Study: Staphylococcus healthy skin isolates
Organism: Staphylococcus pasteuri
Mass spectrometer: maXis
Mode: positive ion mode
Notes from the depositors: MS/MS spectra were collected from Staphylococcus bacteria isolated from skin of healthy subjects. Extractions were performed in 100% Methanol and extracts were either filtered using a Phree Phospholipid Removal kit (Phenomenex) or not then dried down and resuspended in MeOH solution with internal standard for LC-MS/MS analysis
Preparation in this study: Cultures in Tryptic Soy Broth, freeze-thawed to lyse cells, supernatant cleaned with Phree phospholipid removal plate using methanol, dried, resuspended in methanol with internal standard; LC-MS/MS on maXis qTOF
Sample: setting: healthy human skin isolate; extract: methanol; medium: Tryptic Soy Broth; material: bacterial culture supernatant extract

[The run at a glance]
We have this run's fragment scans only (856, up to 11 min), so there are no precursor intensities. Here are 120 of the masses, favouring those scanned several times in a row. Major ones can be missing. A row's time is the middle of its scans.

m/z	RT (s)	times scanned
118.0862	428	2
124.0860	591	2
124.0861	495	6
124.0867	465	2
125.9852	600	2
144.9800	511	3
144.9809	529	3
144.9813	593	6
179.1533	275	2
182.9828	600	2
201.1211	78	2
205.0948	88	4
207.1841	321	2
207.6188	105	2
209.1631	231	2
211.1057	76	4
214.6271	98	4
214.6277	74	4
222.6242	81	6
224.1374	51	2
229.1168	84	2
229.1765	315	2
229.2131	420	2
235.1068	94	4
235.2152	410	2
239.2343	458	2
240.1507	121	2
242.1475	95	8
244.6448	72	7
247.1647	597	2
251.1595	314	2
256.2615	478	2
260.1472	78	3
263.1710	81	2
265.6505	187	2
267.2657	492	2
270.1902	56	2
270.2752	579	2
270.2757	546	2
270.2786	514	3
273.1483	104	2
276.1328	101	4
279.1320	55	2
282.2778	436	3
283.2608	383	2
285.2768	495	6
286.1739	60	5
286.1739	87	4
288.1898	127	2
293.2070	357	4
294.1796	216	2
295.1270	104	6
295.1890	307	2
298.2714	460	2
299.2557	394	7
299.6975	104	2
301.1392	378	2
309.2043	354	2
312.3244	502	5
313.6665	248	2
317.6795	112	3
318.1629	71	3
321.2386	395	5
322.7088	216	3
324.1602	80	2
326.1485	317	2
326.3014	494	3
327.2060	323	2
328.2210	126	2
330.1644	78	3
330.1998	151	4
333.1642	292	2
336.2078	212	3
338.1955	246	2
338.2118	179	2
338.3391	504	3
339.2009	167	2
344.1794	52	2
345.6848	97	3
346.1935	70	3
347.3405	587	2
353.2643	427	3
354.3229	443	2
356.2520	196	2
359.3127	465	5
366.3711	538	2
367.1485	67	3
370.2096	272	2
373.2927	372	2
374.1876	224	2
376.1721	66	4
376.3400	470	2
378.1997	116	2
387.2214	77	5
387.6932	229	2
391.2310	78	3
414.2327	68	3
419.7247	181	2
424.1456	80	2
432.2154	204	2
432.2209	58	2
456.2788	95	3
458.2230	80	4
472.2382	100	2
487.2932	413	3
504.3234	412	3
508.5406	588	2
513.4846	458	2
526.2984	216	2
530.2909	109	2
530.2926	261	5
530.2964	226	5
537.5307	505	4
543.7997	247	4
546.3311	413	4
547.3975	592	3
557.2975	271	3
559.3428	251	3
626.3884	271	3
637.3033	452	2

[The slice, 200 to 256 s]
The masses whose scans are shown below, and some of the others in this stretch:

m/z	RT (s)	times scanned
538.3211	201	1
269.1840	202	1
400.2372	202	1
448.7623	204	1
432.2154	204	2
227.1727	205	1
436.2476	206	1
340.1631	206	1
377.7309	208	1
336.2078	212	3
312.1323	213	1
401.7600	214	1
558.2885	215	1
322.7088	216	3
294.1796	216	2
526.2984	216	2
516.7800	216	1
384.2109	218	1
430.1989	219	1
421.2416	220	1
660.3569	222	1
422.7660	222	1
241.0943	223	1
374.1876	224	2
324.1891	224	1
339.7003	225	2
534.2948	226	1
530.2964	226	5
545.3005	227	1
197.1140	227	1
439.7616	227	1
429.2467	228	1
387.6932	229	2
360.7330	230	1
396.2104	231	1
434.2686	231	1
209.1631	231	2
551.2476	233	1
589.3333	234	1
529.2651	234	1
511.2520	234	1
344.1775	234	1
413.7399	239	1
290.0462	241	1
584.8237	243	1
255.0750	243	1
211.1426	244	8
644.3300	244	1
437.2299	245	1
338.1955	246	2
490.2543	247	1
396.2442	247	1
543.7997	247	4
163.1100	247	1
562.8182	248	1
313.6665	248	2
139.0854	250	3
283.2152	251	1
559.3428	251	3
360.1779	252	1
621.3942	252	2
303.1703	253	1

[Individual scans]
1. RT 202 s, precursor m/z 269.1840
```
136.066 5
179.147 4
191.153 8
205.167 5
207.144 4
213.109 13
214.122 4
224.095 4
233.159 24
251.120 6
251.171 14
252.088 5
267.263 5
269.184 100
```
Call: Ion formula probably C14H25N2O3+. This scan alone may not settle the call.

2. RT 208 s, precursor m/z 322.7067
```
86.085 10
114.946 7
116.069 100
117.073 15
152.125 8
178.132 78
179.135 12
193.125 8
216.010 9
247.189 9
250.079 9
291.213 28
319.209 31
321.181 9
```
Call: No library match. No confident formula. By mass alone: 116.069 C5H10NO2+.

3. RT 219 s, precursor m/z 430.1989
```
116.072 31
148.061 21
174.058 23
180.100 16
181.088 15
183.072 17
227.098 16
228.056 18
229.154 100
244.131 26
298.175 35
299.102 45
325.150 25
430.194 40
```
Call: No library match. Candidate ion formulas, none certain: C19H32N3O6S+, score 0.12. By mass alone: 116.072 C5H10NO2+.

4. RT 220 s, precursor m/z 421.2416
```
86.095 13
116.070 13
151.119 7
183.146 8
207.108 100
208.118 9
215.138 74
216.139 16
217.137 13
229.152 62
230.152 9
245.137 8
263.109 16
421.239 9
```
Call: C21H33N4O5+; most likely C21H32N4O5 as [M+H]+. No structure assigned. This scan alone may not settle the call.
Peaks: 86.095 C5H12N+; 116.070 C5H10NO2+; 151.119 C4H15N4O2+; 207.108 C6H15N4O4+; 208.118 C8H18NO5+; 215.138 C10H19N2O3+; 229.152 C11H21N2O3+; 263.109 C18H15O2+

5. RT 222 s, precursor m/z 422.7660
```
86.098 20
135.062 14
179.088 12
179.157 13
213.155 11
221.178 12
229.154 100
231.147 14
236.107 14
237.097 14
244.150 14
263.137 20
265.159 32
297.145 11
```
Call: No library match. No confident formula. By mass alone: 86.098 C5H12N+.

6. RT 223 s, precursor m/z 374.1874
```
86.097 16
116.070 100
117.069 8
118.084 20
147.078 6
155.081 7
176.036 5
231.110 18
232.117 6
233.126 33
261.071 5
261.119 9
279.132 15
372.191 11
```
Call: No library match. No confident formula. By mass alone: 116.070 C5H10NO2+, 86.097 C5H12N+.

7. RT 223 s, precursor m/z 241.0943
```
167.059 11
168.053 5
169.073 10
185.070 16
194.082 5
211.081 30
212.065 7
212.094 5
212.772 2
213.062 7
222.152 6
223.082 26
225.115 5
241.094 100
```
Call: Ion formula C14H13N2O2+; adduct and structure open. This scan alone may not settle the call.

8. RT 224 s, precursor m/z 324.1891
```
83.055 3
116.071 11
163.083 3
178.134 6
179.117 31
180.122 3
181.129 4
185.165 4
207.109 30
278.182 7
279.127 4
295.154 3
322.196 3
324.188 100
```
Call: Ion formula C16H26N3O4+; adduct and structure open. This scan alone may not settle the call.
Peaks: 116.071 C5H10NO2+; 178.134 C10H16N3+; 179.117 C10H15N2O+; 185.165 C10H21N2O+; 324.188 precursor

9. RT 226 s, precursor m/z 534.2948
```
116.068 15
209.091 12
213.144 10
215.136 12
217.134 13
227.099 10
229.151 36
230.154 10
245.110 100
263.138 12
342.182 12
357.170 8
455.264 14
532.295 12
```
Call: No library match. No confident formula.

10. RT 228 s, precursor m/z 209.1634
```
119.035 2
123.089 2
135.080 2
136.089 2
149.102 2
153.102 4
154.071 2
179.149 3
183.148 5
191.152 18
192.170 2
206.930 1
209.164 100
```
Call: Ion formula probably C12H21N2O+.
Possible structures for C12H20N2O [M+H]+ (probability): CC(C)(C)c1nc2n(c1CO)CCCC2, p=5%; (2-cyclohexyl-3,5-dimethylimidazol-4-yl)methanol, Cc1nc(C2CCCCC2)n(C)c1CO, p=3%; CC1=C2NC(C)(C)CC2NC(C)(C)C1=O, p=3%; something else, p=89%
Peaks: 135.080 C9H11O+ (loss of C3H10N2); 153.102 C8H13N2O+ (loss of C4H8); 183.148 C10H19N2O+ (loss of C2H2); 191.152 C12H19N2+ (loss of H2O); 209.164 precursor

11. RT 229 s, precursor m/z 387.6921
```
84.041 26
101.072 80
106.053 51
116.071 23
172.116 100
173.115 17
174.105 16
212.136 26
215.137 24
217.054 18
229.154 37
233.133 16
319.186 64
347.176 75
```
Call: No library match. No confident formula. By mass alone: 116.071 C5H10NO2+, 101.072 C4H9N2O+.

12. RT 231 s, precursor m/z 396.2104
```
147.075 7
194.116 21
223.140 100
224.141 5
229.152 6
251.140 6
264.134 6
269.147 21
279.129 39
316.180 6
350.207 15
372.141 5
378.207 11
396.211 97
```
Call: Ion formula probably C19H30N3O6+.
Peaks: 147.075 C5H11N2O3+; 194.116 C11H16NO2+; 229.152 C11H21N2O3+; 264.134 C13H18N3O3+; 269.147 C13H21N2O4+; 350.207 C18H28N3O4+ (loss of CH2O2); 396.211 precursor

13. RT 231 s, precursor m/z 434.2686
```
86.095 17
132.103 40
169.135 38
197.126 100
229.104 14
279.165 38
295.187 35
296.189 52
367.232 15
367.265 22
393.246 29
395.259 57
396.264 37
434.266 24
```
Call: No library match. No confident formula. By mass alone: 169.135 C9H17N2O+, 86.095 C5H12N+.

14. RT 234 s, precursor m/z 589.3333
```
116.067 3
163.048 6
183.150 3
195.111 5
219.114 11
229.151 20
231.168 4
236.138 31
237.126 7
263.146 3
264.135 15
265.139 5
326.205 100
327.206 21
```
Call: C29H45N6O7+; most likely C29H44N6O7 as [M+H]+. No structure assigned.
Peaks: 231.168 C11H23N2O3+

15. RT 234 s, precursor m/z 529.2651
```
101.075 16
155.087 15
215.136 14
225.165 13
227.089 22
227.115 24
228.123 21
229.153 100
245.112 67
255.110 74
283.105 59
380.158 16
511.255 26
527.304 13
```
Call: Ion formula probably C27H37N4O7+. This ion alone may not settle the call.
Peaks: 155.087 C12H11+; 225.165 C17H21+; 228.123 C11H18NO4+; 229.153 C11H21N2O3+; 245.112 C10H17N2O5+; 380.158 C21H22N3O4+; 511.255 C27H35N4O6+ (loss of H2O)

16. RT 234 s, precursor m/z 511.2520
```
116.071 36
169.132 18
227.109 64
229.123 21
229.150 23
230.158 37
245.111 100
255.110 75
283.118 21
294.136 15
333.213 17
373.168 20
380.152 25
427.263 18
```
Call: C27H35N4O6+; most likely C27H34N4O6 as [M+H]+. No structure assigned. This scan alone may not settle the call.
Peaks: 116.071 C5H10NO2+; 169.132 C9H17N2O+; 227.109 C15H15O2+; 229.123 C15H17O2+; 245.111 C10H17N2O5+; 427.263 C25H35N2O4+ (loss of C2N2O2)

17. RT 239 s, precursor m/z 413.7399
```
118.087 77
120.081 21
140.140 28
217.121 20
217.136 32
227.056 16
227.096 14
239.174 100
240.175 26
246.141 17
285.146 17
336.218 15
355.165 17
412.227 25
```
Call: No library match. No confident formula. By mass alone: 118.087 C5H12NO2+.

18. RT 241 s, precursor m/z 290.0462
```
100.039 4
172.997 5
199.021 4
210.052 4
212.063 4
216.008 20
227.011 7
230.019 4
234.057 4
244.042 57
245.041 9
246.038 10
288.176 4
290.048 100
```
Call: C14H12NO4S+; most likely C14H11NO4S as [M+H]+. No structure assigned. This scan alone may not settle the call.
Peaks: 100.039 C4H6NO2+; 199.021 C12H7OS+ (loss of C2H5NO3); 234.057 C12H12NO2S+ (loss of C2O2); 244.042 C13H10NO2S+ (loss of CH2O2); 290.048 precursor

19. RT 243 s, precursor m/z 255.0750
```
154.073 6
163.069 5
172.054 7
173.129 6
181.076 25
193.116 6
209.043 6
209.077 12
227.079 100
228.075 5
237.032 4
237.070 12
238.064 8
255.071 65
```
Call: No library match. No confident formula. Precursor loses CO to 227.079, C2H2O3 to 181.076.

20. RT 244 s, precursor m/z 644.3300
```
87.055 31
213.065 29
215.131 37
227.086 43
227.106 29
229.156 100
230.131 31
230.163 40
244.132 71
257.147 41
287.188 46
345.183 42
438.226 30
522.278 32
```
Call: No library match. No confident formula. By mass alone: 87.055 C3H7N2O+.

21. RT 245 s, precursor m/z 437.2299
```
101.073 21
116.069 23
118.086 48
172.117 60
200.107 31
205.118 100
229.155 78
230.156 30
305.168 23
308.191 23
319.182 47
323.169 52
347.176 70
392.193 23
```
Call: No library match. No confident formula. Precursor loses C5H7NO3 to 308.191. By mass alone: 118.086 C5H12NO2+, 116.069 C5H10NO2+.

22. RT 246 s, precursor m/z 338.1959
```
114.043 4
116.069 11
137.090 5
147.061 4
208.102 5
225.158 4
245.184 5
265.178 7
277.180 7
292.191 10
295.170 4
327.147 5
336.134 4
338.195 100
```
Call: Ion formula probably C18H28NO5+. This scan alone may not settle the call.

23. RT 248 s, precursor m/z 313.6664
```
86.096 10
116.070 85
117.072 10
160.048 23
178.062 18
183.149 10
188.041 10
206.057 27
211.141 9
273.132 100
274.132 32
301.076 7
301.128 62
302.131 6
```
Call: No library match. No confident formula. By mass alone: 86.096 C5H12N+.

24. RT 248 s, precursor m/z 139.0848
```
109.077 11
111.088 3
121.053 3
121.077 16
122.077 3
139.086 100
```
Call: C7H11N2O+; most likely C7H10N2O as [M+H]+. No structure assigned. This scan alone may not settle the call.
Possible structures for C7H10N2O [M+H]+ (probability): 2-(3-methylpyrazin-2-yl)ethanol, Cc1nccnc1CCO, p=27%; 2-(6-methylpyrazin-2-yl)ethanol, Cc1cncc(CCO)n1, p=19%; 2-(5-methylpyrazin-2-yl)ethanol, Cc1cnc(CCO)cn1, p=4%; 3-(2-methyl-1H-imidazol-5-yl)prop-2-en-1-ol, Cc1ncc(C=CCO)[nH]1, p=3%; something else, p=47%
Peaks: 109.077 C6H9N2+ (loss of CH2O); 121.077 C7H9N2+ (loss of H2O); 139.086 precursor

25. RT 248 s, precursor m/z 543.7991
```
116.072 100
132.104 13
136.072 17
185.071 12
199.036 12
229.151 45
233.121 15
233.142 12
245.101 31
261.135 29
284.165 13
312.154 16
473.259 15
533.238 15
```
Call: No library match. No confident formula. By mass alone: 116.072 C5H10NO2+.

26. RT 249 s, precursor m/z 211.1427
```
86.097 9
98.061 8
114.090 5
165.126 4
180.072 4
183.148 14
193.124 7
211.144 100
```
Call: [M+H]+ of C11H18N2O2; a weak lead is Cyclo(proline-leucine), CC(C)CC1NC(=O)C2CCCN2C1=O or something close to it.
Possible structures for C11H18N2O2 [M+H]+ (probability): Cyclo(proline-leucine), CC(C)CC1NC(=O)C2CCCN2C1=O, p=37%; CCCCC1NC(=O)C2CCCN2C1=O, p=6%; something else, p=57%
Peaks: 86.097 C5H12N+; 98.061 C5H8NO+; 114.090 C6H12NO+ (loss of C5H7NO); 183.148 C10H19N2O+ (loss of CO); 211.144 precursor

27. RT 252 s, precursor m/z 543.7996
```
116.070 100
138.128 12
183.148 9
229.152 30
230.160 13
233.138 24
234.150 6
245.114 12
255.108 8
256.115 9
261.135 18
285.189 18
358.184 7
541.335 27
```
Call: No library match. No confident formula. By mass alone: 138.128 C9H16N+, 116.070 C5H10NO2+.

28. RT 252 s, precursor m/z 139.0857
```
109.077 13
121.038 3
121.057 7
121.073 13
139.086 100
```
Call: Ion formula probably C7H11N2O+.

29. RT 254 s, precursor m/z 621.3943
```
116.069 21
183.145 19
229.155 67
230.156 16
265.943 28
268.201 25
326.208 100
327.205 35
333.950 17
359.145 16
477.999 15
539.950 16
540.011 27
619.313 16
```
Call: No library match. No confident formula. By mass alone: 116.069 C5H10NO2+.

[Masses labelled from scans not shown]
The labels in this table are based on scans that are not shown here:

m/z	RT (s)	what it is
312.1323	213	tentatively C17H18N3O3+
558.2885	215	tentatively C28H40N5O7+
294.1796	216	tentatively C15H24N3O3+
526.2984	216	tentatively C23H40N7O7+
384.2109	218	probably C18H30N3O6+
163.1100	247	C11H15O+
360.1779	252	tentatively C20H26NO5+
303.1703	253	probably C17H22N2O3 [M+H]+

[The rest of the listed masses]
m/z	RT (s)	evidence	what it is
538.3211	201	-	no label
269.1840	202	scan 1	tentatively C14H25N2O3+
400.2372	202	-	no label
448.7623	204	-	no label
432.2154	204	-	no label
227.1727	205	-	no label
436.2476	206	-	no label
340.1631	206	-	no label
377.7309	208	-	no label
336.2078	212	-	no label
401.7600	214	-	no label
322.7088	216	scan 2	no label
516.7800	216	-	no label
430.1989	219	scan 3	no label
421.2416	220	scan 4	probably C21H32N4O5 [M+H]+
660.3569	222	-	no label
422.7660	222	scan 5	no label
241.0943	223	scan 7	probably C14H13N2O2+
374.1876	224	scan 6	no label
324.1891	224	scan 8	probably C16H26N3O4+
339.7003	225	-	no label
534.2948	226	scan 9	no label
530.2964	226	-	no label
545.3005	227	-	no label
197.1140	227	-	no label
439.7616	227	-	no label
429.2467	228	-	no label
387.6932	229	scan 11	no label
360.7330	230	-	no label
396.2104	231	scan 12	tentatively C19H30N3O6+
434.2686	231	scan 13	no label
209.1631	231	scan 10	tentatively C12H21N2O+
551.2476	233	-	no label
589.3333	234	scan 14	probably C29H44N6O7 [M+H]+
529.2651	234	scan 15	tentatively C27H37N4O7+
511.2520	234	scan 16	probably C27H34N4O6 [M+H]+
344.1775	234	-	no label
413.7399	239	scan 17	no label
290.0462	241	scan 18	probably C14H11NO4S [M+H]+
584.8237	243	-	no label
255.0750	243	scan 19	no label
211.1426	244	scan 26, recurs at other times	tentatively Cyclo(proline-leucine) or an isomer, C11H18N2O2 [M+H]+ (perhaps background, or a peak's tail)
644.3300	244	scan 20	no label
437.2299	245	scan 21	no label
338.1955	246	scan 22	tentatively C18H28NO5+
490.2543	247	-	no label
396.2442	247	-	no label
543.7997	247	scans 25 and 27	no label
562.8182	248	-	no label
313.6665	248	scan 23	no label
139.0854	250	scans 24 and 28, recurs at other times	probably C7H10N2O [M+H]+ (perhaps background, or a peak's tail)
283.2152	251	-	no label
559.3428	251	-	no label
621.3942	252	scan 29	no label